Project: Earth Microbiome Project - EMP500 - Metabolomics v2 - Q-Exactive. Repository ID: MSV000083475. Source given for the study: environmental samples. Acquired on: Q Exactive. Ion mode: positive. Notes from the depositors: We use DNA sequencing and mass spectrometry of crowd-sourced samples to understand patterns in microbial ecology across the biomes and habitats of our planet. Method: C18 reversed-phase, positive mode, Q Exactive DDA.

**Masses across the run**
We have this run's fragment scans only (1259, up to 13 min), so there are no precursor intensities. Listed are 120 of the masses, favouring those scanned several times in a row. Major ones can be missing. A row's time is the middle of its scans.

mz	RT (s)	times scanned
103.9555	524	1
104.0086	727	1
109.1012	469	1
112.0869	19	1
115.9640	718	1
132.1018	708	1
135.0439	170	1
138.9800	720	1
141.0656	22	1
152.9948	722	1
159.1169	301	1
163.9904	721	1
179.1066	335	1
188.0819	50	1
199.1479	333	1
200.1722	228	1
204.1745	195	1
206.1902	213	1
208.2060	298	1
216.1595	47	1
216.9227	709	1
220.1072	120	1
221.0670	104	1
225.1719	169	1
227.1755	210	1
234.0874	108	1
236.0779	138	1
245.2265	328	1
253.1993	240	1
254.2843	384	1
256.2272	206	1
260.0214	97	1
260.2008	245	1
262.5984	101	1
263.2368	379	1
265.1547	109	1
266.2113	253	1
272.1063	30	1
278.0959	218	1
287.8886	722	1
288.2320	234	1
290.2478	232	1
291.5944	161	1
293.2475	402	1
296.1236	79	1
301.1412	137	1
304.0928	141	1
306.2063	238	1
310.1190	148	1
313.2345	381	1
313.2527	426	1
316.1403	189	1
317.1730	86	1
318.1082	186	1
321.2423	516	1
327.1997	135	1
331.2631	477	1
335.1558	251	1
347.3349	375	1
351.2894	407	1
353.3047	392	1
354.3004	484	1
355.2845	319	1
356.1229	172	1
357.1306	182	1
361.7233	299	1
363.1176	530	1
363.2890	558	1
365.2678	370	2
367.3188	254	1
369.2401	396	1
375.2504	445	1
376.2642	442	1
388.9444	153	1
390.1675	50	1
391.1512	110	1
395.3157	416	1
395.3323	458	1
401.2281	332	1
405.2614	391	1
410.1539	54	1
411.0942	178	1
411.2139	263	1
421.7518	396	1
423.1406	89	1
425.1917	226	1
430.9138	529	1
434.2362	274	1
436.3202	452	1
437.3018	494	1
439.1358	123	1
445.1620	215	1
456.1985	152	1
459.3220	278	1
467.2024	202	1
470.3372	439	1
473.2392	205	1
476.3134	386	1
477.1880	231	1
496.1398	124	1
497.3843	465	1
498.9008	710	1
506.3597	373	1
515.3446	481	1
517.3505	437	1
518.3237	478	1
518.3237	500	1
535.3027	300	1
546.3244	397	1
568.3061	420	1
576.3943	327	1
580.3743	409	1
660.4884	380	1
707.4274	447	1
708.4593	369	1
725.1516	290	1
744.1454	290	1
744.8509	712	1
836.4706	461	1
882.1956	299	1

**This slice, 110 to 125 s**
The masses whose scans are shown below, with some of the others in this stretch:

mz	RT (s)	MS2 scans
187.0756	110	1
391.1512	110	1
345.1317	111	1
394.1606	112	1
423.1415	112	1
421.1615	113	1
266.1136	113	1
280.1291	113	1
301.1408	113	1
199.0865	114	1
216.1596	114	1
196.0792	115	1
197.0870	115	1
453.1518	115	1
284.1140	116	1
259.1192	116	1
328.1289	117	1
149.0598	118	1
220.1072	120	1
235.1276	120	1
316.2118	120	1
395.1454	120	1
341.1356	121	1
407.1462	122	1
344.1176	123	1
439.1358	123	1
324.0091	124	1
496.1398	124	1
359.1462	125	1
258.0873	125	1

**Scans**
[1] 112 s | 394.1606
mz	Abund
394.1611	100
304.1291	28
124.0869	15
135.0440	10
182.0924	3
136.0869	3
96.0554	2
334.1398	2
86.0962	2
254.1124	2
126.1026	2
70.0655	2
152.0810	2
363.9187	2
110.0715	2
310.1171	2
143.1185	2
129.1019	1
Tentative formulas, best first: C18H24N3O7+ 0.79. The first would be C18H23N3O7 as [M+H]+. Assuming C18H24N3O7+: fragments: 334.1398 C16H20N3O5+, 304.1291 C15H18N3O4+, 182.0924 C8H12N3O2+, 152.0810 C7H10N3O+, 143.1185 C7H15N2O+, 136.0869 C7H10N3+, 135.0440 C8H7O2+, 129.1019 C6H13N2O+, 126.1026 C6H12N3+, 124.0869 C6H10N3+, 110.0715 C5H8N3+, 96.0554 C4H6N3+, 86.0962 C5H12N+, 70.0655 C4H8N+. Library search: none.

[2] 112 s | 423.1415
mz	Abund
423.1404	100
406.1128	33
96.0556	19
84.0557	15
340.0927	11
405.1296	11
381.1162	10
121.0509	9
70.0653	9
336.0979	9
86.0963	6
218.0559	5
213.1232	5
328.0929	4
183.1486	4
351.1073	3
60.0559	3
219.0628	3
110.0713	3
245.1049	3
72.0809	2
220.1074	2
Tentative composition C20H19N6O5+.
Peaks:
70.0653 C4H8N+
72.0809 C4H10N+
84.0557 C3H6N3+
96.0556 C4H6N3+
110.0713 C5H8N3+
121.0509 C5H5N4+
218.0559 C10H8N3O3+
219.0628 C8H7N6O2+
220.1074 C11H14N3O2+
328.0929 C16H14N3O5+ (C4H5N3 lost)
336.0979 C18H14N3O4+ (C2H5N3O lost)
340.0927 C17H14N3O5+ (C3H5N3 lost)
405.1296 C20H17N6O4+ (H2O lost)
423.1404 C20H19N6O5+ precursor

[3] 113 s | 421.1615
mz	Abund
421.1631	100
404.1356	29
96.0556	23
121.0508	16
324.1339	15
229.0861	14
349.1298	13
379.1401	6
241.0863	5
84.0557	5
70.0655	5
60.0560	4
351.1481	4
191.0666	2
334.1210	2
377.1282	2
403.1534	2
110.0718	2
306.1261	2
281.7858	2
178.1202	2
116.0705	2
Tentative composition C21H21N6O4+.
Peaks:
70.0655 C4H8N+
84.0557 C3H6N3+
96.0556 C4H6N3+
110.0718 C5H8N3+
116.0705 C5H10NO2+
121.0508 C5H5N4+
191.0666 C7H7N6O+
229.0861 C14H13O3+
241.0863 C15H13O3+
324.1339 C18H18N3O3+ (C3H3N3O lost)
349.1298 C19H17N4O3+ (C2H4N2O lost)
379.1401 C20H19N4O4+ (CH2N2 lost)
404.1356 C21H18N5O4+ (NH3 lost)
421.1631 C21H21N6O4+ precursor

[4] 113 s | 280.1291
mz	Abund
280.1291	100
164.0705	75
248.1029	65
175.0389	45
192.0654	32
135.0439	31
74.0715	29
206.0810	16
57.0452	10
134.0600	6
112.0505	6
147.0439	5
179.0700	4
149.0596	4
Likely formula C13H17N3O4 ([M+H]+, ion C13H18N3O4+).
Peaks:
57.0452 C2H5N2+
112.0505 C4H6N3O+
134.0600 C8H8NO+
135.0439 C8H7O2+
147.0439 C9H7O2+
149.0596 C9H9O2+
164.0705 C9H10NO2+
175.0389 C10H7O3+
179.0700 C10H11O3+
192.0654 C10H10NO3+ (C3H8N2O lost)
206.0810 C11H12NO3+ (C2H6N2O lost)
248.1029 C12H14N3O3+ (CH4O lost)
280.1291 C13H18N3O4+ precursor

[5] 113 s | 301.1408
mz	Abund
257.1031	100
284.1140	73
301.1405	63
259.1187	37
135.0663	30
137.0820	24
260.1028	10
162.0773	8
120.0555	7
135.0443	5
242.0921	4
Tentative composition C14H17N6O2+.
Peaks:
120.0555 C6H6N3+
135.0443 C8H7O2+
135.0663 C6H7N4+
137.0820 C6H9N4+
162.0773 C7H8N5+
242.0921 C13H12N3O2+ (CH5N3 lost)
257.1031 C13H13N4O2+ (CH4N2 lost)
259.1187 C13H15N4O2+ (CH2N2 lost)
284.1140 C14H14N5O2+ (NH3 lost)
301.1405 C14H17N6O2+ precursor

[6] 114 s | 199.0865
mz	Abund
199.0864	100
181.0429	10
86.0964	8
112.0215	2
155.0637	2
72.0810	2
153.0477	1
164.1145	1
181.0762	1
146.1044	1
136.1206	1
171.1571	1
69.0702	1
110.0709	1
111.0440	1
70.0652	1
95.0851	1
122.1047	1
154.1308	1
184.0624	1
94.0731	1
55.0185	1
Neutral losses: H2O to 181.0762. By mass alone: 95.0851 C7H11+, 72.0810 C4H10N+, 69.0702 C5H9+. Formula: undetermined. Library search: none.

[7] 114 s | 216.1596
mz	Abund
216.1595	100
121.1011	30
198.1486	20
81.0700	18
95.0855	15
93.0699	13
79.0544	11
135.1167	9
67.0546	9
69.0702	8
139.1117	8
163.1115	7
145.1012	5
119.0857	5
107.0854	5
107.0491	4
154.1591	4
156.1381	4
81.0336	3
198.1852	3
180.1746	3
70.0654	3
Likely formula C11H21NO3 ([M+H]+, ion C11H22NO3+).
Peaks:
67.0546 C5H7+
69.0702 C5H9+
70.0654 C4H8N+
79.0544 C6H7+
81.0336 C5H5O+
81.0700 C6H9+
93.0699 C7H9+
95.0855 C7H11+
107.0491 C7H7O+
107.0854 C8H11+
119.0857 C9H11+
121.1011 C9H13+
135.1167 C10H15+
139.1117 C9H15O+ (C2H7NO2 lost)
145.1012 C11H13+
154.1591 C10H20N+ (CH2O3 lost)
156.1381 C9H18NO+ (C2H4O2 lost)
163.1115 C11H15O+ (2 H2O + NH3 lost)
198.1486 C11H20NO2+ (H2O lost)
216.1595 C11H22NO3+ precursor

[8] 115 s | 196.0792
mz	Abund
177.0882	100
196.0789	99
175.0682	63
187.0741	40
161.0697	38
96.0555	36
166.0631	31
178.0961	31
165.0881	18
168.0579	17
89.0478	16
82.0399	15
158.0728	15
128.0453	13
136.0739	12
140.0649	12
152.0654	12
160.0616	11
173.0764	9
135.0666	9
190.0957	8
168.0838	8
Tentative composition C10H14NOS+. A better scan would help confirm this. Much of the strong signal is not assigned to this ion.

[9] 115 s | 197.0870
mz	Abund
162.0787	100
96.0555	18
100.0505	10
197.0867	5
By mass alone: 96.0555 C4H6N3+. Formula: undetermined. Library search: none.

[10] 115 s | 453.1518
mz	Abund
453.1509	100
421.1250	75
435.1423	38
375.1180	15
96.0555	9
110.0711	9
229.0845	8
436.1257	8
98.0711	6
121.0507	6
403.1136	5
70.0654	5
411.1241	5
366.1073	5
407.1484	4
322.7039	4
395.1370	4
Neutral losses: NH3 to 436.1257, CH4O to 421.1250. Tentative formulas, best first: C21H21N6O6+ 0.86. The first would be C21H20N6O6 as [M+H]+. Assuming C21H21N6O6+: peaks explained: 436.1257 C21H18N5O6+, 435.1423 C21H19N6O5+, 421.1250 C20H17N6O5+, 403.1136 C20H15N6O4+, 121.0507 C5H5N4+, 110.0711 C5H8N3+, 98.0711 C4H8N3+, 96.0555 C4H6N3+, 70.0654 C4H8N+. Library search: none.

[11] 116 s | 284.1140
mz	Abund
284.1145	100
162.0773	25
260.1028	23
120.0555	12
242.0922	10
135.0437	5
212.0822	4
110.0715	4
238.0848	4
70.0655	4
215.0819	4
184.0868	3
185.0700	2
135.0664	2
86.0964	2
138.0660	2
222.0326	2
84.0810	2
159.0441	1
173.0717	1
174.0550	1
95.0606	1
By mass alone: 162.0773 C7H8N5+, 138.0660 C6H8N3O+, 135.0664 C6H7N4+, 120.0555 C6H6N3+, 110.0715 C5H8N3+, 86.0964 C5H12N+, 84.0810 C5H10N+, 70.0655 C4H8N+. Formula: undetermined. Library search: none.

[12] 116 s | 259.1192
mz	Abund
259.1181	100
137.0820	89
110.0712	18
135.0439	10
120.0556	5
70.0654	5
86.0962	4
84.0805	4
Tentative formulas, best first: C13H15N4O2+ 0.89. The first would be C13H14N4O2 as [M+H]+. Assuming C13H15N4O2+: peaks explained: 137.0820 C6H9N4+, 135.0439 C8H7O2+, 120.0556 C6H6N3+, 110.0712 C5H8N3+, 84.0805 C5H10N+, 70.0654 C4H8N+. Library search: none.

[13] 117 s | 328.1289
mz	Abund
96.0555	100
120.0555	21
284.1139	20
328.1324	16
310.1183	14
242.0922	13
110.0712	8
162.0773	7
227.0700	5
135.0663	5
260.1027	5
Tentative composition C17H18N3O4+.
Peaks:
96.0555 C4H6N3+
110.0712 C5H8N3+
120.0555 C6H6N3+
227.0700 C14H11O3+
242.0922 C13H12N3O2+ (C4H6O2 lost)
260.1027 C13H14N3O3+ (C4H4O lost)
310.1183 C17H16N3O3+ (H2O lost)
328.1324 C17H18N3O4+ precursor

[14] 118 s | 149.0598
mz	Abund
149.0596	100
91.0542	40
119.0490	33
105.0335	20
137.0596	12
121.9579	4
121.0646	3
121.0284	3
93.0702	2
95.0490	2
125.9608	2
Composition C9H9O2+; not identified further.
Peaks:
91.0542 C7H7+ (C2H2O2 lost)
93.0702 C7H9+ (C2O2 lost)
95.0490 C6H7O+ (C3H2O lost)
105.0335 C7H5O+ (C2H4O lost)
119.0490 C8H7O+ (CH2O lost)
121.0284 C7H5O2+ (C2H4 lost)
121.0646 C8H9O+ (CO lost)
149.0596 C9H9O2+ precursor

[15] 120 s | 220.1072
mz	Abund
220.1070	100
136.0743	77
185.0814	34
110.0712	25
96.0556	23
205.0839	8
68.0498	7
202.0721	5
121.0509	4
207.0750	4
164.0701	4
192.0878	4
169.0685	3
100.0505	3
By mass alone: 110.0712 C5H8N3+, 96.0556 C4H6N3+, 68.0498 C4H6N+. Formula: undetermined. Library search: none.

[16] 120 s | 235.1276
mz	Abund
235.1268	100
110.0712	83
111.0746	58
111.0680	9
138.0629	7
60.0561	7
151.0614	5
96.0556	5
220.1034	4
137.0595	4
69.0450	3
By mass alone: 110.0712 C5H8N3+, 96.0556 C4H6N3+. Formula: undetermined. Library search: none.

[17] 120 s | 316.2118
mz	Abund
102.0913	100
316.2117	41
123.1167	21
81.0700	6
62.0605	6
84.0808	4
Likely formula C16H29NO5 ([M+H]+, ion C16H30NO5+). Likely class: Fatty Acyls.
Peaks:
62.0605 C2H8NO+
81.0700 C6H9+
84.0808 C5H10N+
102.0913 C5H12NO+
123.1167 C9H15+
316.2117 C16H30NO5+ precursor
Candidates for C16H29NO5 [M+H]+, with the chance of each:
COC(=O)CCC(=O)OCCN1C(C)(C)CC(O)CC1(C)C: 0.11
CC1(C)CC(OC(=O)CCCC(=O)O)CC(C)(C)N1CCO (in silico): 0.03
COC(=O)CCC(=O)OC1CC(C)(C)N(CCO)C(C)(C)C1 (in silico): 0.03
something else: 0.83

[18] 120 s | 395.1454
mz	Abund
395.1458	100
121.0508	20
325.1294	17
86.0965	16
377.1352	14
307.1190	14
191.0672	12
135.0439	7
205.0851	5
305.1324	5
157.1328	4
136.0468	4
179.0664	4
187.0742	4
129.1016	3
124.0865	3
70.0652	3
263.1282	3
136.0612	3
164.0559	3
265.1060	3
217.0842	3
Neutral losses: H2O to 377.1352. By mass alone: 124.0865 C6H10N3+, 121.0508 C5H5N4+, 86.0965 C5H12N+, 70.0652 C4H8N+. Formula: undetermined. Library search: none.

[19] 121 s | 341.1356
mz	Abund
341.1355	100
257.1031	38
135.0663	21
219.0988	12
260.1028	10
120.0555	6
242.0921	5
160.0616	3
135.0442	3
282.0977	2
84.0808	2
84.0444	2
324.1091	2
Likely formula C16H16N6O3 ([M+H]+, ion C16H17N6O3+). Likely class: Carboxylic acids and derivatives.
Peaks:
84.0444 C4H6NO+
84.0808 C5H10N+
120.0555 C6H6N3+
135.0442 C8H7O2+
135.0663 C6H7N4+
160.0616 C7H6N5+
219.0988 C9H11N6O+
242.0921 C13H12N3O2+ (C3H5N3O lost)
257.1031 C13H13N4O2+ (C3H4N2O lost)
260.1028 C13H14N3O3+ (C3H3N3 lost)
282.0977 C14H12N5O2+ (C2H5NO lost)
324.1091 C16H14N5O3+ (NH3 lost)
341.1355 C16H17N6O3+ precursor
Candidates for C16H16N6O3 [M+H]+, with the chance of each:
clathridimine, CN1C(=N)NC(=Nc2nc(Cc3ccc4c(c3)OCO4)cn2C)C1=O: 0.45
something else: 0.55

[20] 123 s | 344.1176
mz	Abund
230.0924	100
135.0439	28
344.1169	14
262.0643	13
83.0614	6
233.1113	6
Tentative composition C16H18N5O2S+.
Peaks:
135.0439 C8H7O2+
230.0924 C12H12N3O2+
233.1113 C13H17N2S+
262.0643 C12H12N3O2S+ (C4H6N2 lost)
344.1169 C16H18N5O2S+ precursor

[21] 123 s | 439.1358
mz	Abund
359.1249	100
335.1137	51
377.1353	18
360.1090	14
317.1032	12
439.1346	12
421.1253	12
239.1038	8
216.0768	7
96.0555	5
Neutral losses: H2O to 421.1253. Formula: undetermined. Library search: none.

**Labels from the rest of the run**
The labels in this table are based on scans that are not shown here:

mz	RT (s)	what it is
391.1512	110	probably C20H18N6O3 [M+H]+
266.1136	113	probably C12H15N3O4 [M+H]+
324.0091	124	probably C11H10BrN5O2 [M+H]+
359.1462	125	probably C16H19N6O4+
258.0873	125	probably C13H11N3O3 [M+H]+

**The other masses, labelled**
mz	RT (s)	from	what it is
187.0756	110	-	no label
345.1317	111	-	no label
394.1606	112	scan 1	no label
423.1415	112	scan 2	tentatively C20H19N6O5+
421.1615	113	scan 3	tentatively C21H21N6O4+
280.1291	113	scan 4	probably C13H17N3O4 [M+H]+
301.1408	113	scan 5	tentatively C14H17N6O2+
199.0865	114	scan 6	no label
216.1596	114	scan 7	probably C11H21NO3 [M+H]+
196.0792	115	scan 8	tentatively C10H14NOS+ (the spectrum may be mixed)
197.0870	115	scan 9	no label
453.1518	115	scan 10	no label
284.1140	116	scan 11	no label
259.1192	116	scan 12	no label
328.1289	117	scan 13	tentatively C17H18N3O4+
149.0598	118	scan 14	C9H9O2+
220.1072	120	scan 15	no label
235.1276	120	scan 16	no label
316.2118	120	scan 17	probably C16H29NO5 [M+H]+
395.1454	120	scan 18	no label
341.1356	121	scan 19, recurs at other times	probably C16H16N6O3 [M+H]+ (perhaps background, or a peak's tail)
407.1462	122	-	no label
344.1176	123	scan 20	tentatively C16H18N5O2S+
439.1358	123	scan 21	no label
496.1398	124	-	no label